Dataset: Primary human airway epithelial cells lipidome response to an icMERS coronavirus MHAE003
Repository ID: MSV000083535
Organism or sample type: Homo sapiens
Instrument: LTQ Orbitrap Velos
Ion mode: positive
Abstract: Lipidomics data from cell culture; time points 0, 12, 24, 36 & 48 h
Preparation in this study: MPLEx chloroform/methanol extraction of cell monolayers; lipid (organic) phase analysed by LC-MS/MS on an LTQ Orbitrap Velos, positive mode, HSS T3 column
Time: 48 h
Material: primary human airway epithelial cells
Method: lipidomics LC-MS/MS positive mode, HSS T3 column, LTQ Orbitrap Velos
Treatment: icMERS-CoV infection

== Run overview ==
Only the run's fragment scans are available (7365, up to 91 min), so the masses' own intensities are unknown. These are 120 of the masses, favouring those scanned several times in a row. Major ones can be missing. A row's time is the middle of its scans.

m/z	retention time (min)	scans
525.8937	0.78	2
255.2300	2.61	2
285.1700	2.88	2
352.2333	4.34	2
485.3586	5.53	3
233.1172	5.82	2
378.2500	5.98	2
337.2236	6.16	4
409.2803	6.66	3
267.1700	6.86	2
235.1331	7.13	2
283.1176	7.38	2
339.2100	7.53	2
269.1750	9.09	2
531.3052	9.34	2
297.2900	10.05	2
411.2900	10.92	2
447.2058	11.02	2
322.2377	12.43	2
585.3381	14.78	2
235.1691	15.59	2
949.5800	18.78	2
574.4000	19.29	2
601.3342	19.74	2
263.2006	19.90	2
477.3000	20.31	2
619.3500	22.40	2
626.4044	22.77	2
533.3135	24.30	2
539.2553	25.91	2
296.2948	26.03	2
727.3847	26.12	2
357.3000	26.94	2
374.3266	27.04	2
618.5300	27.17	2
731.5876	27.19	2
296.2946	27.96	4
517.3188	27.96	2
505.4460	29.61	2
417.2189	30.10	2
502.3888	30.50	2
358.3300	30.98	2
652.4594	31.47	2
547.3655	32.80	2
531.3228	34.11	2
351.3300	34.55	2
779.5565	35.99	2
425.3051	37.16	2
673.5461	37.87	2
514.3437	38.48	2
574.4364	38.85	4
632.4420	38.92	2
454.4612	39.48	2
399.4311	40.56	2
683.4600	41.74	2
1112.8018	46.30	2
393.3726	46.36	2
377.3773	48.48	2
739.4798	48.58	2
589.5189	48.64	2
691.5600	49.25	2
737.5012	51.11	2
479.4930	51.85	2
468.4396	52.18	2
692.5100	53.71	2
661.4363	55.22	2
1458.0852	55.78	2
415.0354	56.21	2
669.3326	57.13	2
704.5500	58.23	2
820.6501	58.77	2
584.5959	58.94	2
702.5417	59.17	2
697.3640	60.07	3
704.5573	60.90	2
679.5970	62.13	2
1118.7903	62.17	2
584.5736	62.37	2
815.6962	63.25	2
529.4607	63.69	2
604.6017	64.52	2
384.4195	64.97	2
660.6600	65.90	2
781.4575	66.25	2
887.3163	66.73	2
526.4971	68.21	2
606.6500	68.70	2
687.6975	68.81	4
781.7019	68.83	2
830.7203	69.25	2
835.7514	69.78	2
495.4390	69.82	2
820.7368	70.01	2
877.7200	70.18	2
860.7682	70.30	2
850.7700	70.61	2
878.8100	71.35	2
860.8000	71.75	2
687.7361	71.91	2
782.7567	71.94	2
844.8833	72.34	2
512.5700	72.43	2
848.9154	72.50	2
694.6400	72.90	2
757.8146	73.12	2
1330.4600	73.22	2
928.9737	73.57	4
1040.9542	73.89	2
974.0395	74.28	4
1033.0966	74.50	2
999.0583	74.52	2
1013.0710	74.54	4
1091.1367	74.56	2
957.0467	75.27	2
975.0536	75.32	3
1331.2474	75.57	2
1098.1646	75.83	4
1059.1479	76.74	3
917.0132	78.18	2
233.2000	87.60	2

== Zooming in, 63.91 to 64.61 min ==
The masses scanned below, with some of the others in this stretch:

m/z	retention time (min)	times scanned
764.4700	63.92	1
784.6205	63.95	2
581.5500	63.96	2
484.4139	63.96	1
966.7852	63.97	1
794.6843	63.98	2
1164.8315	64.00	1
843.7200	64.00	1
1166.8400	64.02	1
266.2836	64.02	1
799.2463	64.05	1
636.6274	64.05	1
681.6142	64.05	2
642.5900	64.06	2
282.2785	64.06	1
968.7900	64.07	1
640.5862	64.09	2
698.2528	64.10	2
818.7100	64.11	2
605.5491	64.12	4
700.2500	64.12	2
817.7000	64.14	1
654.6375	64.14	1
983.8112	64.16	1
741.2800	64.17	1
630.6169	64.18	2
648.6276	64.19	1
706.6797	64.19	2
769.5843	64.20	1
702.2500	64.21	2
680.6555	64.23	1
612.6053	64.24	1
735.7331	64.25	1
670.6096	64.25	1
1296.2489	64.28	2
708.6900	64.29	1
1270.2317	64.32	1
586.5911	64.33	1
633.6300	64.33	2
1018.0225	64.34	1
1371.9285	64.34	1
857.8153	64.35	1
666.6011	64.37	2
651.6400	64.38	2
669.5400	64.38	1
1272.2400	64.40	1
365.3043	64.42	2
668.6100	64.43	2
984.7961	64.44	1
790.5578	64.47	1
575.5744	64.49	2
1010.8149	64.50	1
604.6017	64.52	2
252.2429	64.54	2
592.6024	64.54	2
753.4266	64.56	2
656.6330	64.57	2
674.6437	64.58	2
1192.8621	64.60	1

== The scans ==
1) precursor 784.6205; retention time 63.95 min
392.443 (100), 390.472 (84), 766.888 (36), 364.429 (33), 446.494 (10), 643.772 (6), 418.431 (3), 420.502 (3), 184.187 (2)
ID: Composition C45H87NO7P+; not identified further. A better scan would help confirm this. Much of the strong signal is not assigned to this ion.

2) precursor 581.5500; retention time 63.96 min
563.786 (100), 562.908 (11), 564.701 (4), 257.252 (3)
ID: Best ion formula, uncertain: C37H73O4+. A better scan would help confirm this.

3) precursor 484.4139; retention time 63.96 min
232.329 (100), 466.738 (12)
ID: Best ion formula, uncertain: C32H54NO2+. A better scan would help confirm this.

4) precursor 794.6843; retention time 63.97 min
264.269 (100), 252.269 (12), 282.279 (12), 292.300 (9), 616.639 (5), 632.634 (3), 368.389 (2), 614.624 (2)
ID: Ion C48H92NO7+, likely [M+H-H2O]+ of C48H93NO8; structure open. Class: Sphingolipids.
Assigned peaks:
- 616.639: C42H82NO+
- 292.300: C20H38N+
- 282.279: C18H36NO+
- 264.269: C18H34N+
- 252.269: C17H34N+

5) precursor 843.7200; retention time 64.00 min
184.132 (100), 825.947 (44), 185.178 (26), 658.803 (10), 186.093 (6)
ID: Best ion formula, uncertain: C49H98N2O6P+. The selected precursor is its M+2 isotope peak.

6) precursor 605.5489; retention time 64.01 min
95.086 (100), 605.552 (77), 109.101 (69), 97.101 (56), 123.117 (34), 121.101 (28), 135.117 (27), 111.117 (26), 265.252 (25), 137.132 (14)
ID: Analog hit: DG 34:1 | [M+H-H2O]+ | delta +28.0313 | +C2H4. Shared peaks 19, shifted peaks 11. That gives C39H73O4+. The scaffold is a hypothesis.
Assigned peaks:
- 605.552: precursor
- 265.252: C18H33O+
- 137.132: C10H17+
- 135.117: C10H15+
- 123.117: C9H15+
- 121.101: C9H13+
- 111.117: C8H15+
- 109.101: C8H13+
- 97.101: C7H13+
- 95.086: C7H11+

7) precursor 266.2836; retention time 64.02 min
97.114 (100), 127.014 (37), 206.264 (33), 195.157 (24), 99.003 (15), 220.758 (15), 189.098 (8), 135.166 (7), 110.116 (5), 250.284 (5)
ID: Best ion formula, uncertain: C18H36N+. Much of the strong signal is not assigned to this ion.

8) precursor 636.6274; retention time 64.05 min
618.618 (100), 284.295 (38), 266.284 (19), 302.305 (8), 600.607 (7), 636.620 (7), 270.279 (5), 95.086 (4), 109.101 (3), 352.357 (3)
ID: Tentatively the lipid Cer 41:1;O2 (C41H81NO3, [M+H]+).
Assigned peaks:
- 618.618: C41H80NO2+ (loss of H2O)
- 600.607: C41H78NO+ (loss of 2 H2O)
- 302.305: C18H40NO2+
- 284.295: C18H38NO+
- 270.279: C17H36NO+
- 266.284: C18H36N+
- 95.086: C7H11+

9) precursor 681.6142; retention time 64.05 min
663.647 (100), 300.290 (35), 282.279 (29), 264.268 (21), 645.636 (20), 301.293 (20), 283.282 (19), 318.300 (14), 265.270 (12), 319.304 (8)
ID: Best ion formula, uncertain: C41H81N2O5+. This ion alone may not settle the call. Much of the strong signal is not assigned to this ion.

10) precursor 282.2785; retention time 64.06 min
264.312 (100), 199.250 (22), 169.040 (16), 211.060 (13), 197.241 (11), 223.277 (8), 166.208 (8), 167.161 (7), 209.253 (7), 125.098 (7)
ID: Best ion formula, uncertain: C18H36NO+. Much of the strong signal is not assigned to this ion.

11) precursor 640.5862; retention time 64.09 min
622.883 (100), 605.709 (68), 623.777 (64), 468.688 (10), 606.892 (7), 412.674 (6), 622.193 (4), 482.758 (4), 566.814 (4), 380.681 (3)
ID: Best ion formula, uncertain: C39H78NO5+. Much of the strong signal is not assigned to this ion.

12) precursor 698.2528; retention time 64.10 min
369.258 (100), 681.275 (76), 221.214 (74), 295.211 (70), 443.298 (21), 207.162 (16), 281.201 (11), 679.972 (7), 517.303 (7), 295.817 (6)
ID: Reads as siloxane background ion. A better scan would help confirm this.

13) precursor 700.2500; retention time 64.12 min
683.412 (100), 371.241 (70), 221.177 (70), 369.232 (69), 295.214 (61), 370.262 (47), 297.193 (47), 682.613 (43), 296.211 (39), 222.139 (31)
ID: Reads as siloxane background ion. A better scan would help confirm this.

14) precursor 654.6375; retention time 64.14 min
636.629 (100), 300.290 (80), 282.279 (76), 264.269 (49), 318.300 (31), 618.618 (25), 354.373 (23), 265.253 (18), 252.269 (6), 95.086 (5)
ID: Likely the lipid Cer 41:0;O3 (C41H83NO4, [M+H]+).
Assigned peaks:
- 636.629: C41H82NO3+ (loss of H2O)
- 618.618: C41H80NO2+ (loss of 2 H2O)
- 354.373: C23H48NO+
- 318.300: C18H40NO3+
- 300.290: C18H38NO2+
- 282.279: C18H36NO+
- 265.253: C18H33O+
- 264.269: C18H34N+
- 252.269: C17H34N+
- 95.086: C7H11+

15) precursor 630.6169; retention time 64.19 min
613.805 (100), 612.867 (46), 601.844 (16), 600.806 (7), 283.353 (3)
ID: Composition C42H80NO2+; not identified further. A better scan would help confirm this. Much of the strong signal is not assigned to this ion.

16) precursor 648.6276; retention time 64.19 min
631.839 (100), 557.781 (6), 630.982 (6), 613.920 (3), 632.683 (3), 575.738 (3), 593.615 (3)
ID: Composition C42H82NO3+; not identified further. A better scan would help confirm this. Much of the strong signal is not assigned to this ion.

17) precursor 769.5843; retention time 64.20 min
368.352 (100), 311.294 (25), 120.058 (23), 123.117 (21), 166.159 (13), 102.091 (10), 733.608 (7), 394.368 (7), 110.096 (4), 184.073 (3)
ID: By mass alone: 166.159 C11H20N+, 123.117 C9H15+.

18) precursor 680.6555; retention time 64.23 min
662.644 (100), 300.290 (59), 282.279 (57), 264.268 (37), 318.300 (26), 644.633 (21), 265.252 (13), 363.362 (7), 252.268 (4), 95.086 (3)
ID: Tentatively the lipid Cer 43:1;O3 (C43H85NO4, [M+H]+).
Assigned peaks:
- 662.644: C43H84NO3+ (loss of H2O)
- 644.633: C43H82NO2+ (loss of 2 H2O)
- 363.362: C25H47O+
- 318.300: C18H40NO3+
- 300.290: C18H38NO2+
- 282.279: C18H36NO+
- 265.252: C18H33O+
- 264.268: C18H34N+
- 252.268: C17H34N+

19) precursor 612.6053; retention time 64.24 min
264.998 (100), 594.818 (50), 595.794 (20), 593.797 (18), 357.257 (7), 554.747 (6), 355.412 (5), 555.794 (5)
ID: Best ion formula, uncertain: C42H78NO+. This ion alone may not settle the call.

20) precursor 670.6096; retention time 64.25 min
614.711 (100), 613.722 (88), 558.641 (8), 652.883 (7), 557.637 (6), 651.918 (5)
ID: Best ion formula, uncertain: C42H81NNaO3+. This ion alone may not settle the call.

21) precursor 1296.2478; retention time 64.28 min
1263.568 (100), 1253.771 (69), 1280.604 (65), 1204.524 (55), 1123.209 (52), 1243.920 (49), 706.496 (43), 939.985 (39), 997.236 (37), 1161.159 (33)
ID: Best ion formula, uncertain: C84H163N2O6+. This ion alone may not settle the call. Much of the strong signal is not assigned to this ion.

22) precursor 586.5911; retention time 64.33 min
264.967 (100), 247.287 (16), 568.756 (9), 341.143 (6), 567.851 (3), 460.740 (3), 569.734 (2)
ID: Best ion formula, uncertain: C40H76NO+. This ion alone may not settle the call.

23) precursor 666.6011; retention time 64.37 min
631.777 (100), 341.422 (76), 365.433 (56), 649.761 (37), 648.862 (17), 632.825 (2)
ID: Composition C41H80NO5+; not identified further. A better scan would help confirm this. Much of the strong signal is not assigned to this ion.

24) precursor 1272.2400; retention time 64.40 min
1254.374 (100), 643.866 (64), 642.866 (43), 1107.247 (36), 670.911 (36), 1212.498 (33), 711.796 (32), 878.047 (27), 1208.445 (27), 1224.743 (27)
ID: Best ion formula, uncertain: C82H163N2O6+. This ion alone may not settle the call. Much of the strong signal is not assigned to this ion.

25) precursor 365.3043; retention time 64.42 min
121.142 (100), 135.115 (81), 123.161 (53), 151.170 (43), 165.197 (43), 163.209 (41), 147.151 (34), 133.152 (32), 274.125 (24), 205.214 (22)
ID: Composition C23H41O3+; not identified further. A better scan would help confirm this. Much of the strong signal is not assigned to this ion.

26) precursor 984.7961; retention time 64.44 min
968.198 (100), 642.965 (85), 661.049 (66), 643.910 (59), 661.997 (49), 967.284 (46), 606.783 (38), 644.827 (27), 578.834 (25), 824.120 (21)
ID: Best ion formula, uncertain: C64H106NO6+. A better scan would help confirm this. Much of the strong signal is not assigned to this ion.

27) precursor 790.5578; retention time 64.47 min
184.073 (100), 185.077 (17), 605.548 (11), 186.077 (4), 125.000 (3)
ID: Ion C42H81NO10P+, likely [M+H]+ of C42H80NO10P; structure open. Class: Glycerophospholipids.
Assigned peaks:
- 605.548: C39H73O4+
- 184.073: C5H15NO4P+

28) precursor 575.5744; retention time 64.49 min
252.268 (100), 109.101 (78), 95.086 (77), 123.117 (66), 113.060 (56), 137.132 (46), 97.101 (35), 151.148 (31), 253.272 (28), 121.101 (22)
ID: Best ion formula, uncertain: C39H75O2+.
Assigned peaks:
- 151.148: C11H19+
- 137.132: C10H17+
- 123.117: C9H15+
- 121.101: C9H13+
- 113.060: C6H9O2+
- 109.101: C8H13+
- 97.101: C7H13+
- 95.086: C7H11+

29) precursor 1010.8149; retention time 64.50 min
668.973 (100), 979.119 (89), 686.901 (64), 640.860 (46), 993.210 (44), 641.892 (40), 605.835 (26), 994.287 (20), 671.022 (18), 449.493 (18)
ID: Best ion formula, uncertain: C66H108NO6+. Much of the strong signal is not assigned to this ion.

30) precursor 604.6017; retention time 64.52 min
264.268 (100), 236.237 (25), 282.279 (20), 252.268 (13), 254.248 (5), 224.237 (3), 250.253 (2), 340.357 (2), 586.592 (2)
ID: Cer 18:1;O2/22:0, C40H79NO3, [M+H-H2O]+; ceramide by its class-specific fragments. Double-bond positions are not determined.
Assigned peaks:
- 282.279: C18H36NO+
- 264.268: C18H34N+
- 254.248: C16H32NO+
- 252.268: C17H34N+
- 236.237: C16H30N+

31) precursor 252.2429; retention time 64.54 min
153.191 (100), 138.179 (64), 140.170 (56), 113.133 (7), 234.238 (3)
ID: Composition C15H30N3+; not identified further. A better scan would help confirm this. Much of the strong signal is not assigned to this ion.

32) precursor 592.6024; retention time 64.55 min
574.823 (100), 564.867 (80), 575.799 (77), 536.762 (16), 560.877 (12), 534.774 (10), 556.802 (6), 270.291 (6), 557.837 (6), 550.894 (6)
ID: Composition C39H78NO2+; not identified further. A better scan would help confirm this.

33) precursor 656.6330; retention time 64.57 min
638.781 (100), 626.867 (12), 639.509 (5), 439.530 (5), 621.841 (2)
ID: Best ion formula, uncertain: C44H82NO2+. A better scan would help confirm this. Much of the strong signal is not assigned to this ion.

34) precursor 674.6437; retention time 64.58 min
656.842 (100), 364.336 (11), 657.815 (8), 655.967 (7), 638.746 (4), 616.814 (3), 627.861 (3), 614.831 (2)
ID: Composition C44H84NO3+; not identified further. A better scan would help confirm this.

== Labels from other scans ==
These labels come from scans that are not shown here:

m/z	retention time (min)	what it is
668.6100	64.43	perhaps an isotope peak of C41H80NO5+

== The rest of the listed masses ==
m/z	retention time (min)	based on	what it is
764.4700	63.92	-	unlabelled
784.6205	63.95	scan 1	probably C45H87NO7P+ (the spectrum may be mixed)
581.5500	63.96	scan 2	tentatively C37H73O4+
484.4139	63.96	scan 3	tentatively C32H54NO2+
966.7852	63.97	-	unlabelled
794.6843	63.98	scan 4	probably C48H93NO8 [M+H-H2O]+
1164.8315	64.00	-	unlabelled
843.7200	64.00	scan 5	perhaps an isotope peak of C49H98N2O6P+
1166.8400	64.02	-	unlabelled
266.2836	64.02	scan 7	tentatively C18H36N+ (the spectrum may be mixed)
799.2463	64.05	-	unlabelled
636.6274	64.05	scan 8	tentatively Cer 41:1;O2, C41H81NO3 [M+H]+
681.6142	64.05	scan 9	tentatively C41H81N2O5+ (the spectrum may be mixed)
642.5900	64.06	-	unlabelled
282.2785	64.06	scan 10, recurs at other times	tentatively C18H36NO+ (the spectrum may be mixed) (perhaps background, or a peak's tail)
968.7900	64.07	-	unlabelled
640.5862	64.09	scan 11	tentatively C39H78NO5+ (the spectrum may be mixed)
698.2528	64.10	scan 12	probably a siloxane background ion
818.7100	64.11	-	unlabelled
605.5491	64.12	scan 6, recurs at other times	C39H73O4+ (perhaps background, or a peak's tail)
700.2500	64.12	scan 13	probably a siloxane background ion
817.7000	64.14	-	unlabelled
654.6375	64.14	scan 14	likely Cer 41:0;O3, C41H83NO4 [M+H]+
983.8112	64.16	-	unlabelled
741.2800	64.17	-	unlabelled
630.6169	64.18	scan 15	probably C42H80NO2+ (the spectrum may be mixed)
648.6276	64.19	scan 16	probably C42H82NO3+ (the spectrum may be mixed)
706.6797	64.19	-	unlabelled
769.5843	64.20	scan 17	unlabelled
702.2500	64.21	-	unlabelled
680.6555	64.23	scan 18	tentatively Cer 43:1;O3, C43H85NO4 [M+H]+
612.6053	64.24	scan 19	tentatively C42H78NO+
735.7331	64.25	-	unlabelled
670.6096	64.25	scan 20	tentatively C42H81NNaO3+
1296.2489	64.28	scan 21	tentatively C84H163N2O6+ (the spectrum may be mixed)
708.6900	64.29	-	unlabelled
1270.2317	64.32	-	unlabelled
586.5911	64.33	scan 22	tentatively C40H76NO+
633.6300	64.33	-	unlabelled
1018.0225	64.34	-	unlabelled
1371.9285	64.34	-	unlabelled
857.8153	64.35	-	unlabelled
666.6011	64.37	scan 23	probably C41H80NO5+ (the spectrum may be mixed)
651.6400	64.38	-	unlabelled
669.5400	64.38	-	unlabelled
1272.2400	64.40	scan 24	tentatively C82H163N2O6+ (the spectrum may be mixed)
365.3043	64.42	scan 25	probably C23H41O3+ (the spectrum may be mixed)
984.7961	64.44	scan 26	tentatively C64H106NO6+ (the spectrum may be mixed)
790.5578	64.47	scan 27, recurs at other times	probably C42H80NO10P [M+H]+ (perhaps background, or a peak's tail)
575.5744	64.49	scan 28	tentatively C39H75O2+
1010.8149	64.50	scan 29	tentatively C66H108NO6+ (the spectrum may be mixed)
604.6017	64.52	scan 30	Cer 18:1;O2/22:0, C40H79NO3 [M+H-H2O]+
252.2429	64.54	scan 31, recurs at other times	probably C15H30N3+ (the spectrum may be mixed) (perhaps background, or a peak's tail)
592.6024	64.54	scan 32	probably C39H78NO2+
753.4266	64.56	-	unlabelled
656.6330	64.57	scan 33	tentatively C44H82NO2+ (the spectrum may be mixed)
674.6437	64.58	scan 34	probably C44H84NO3+
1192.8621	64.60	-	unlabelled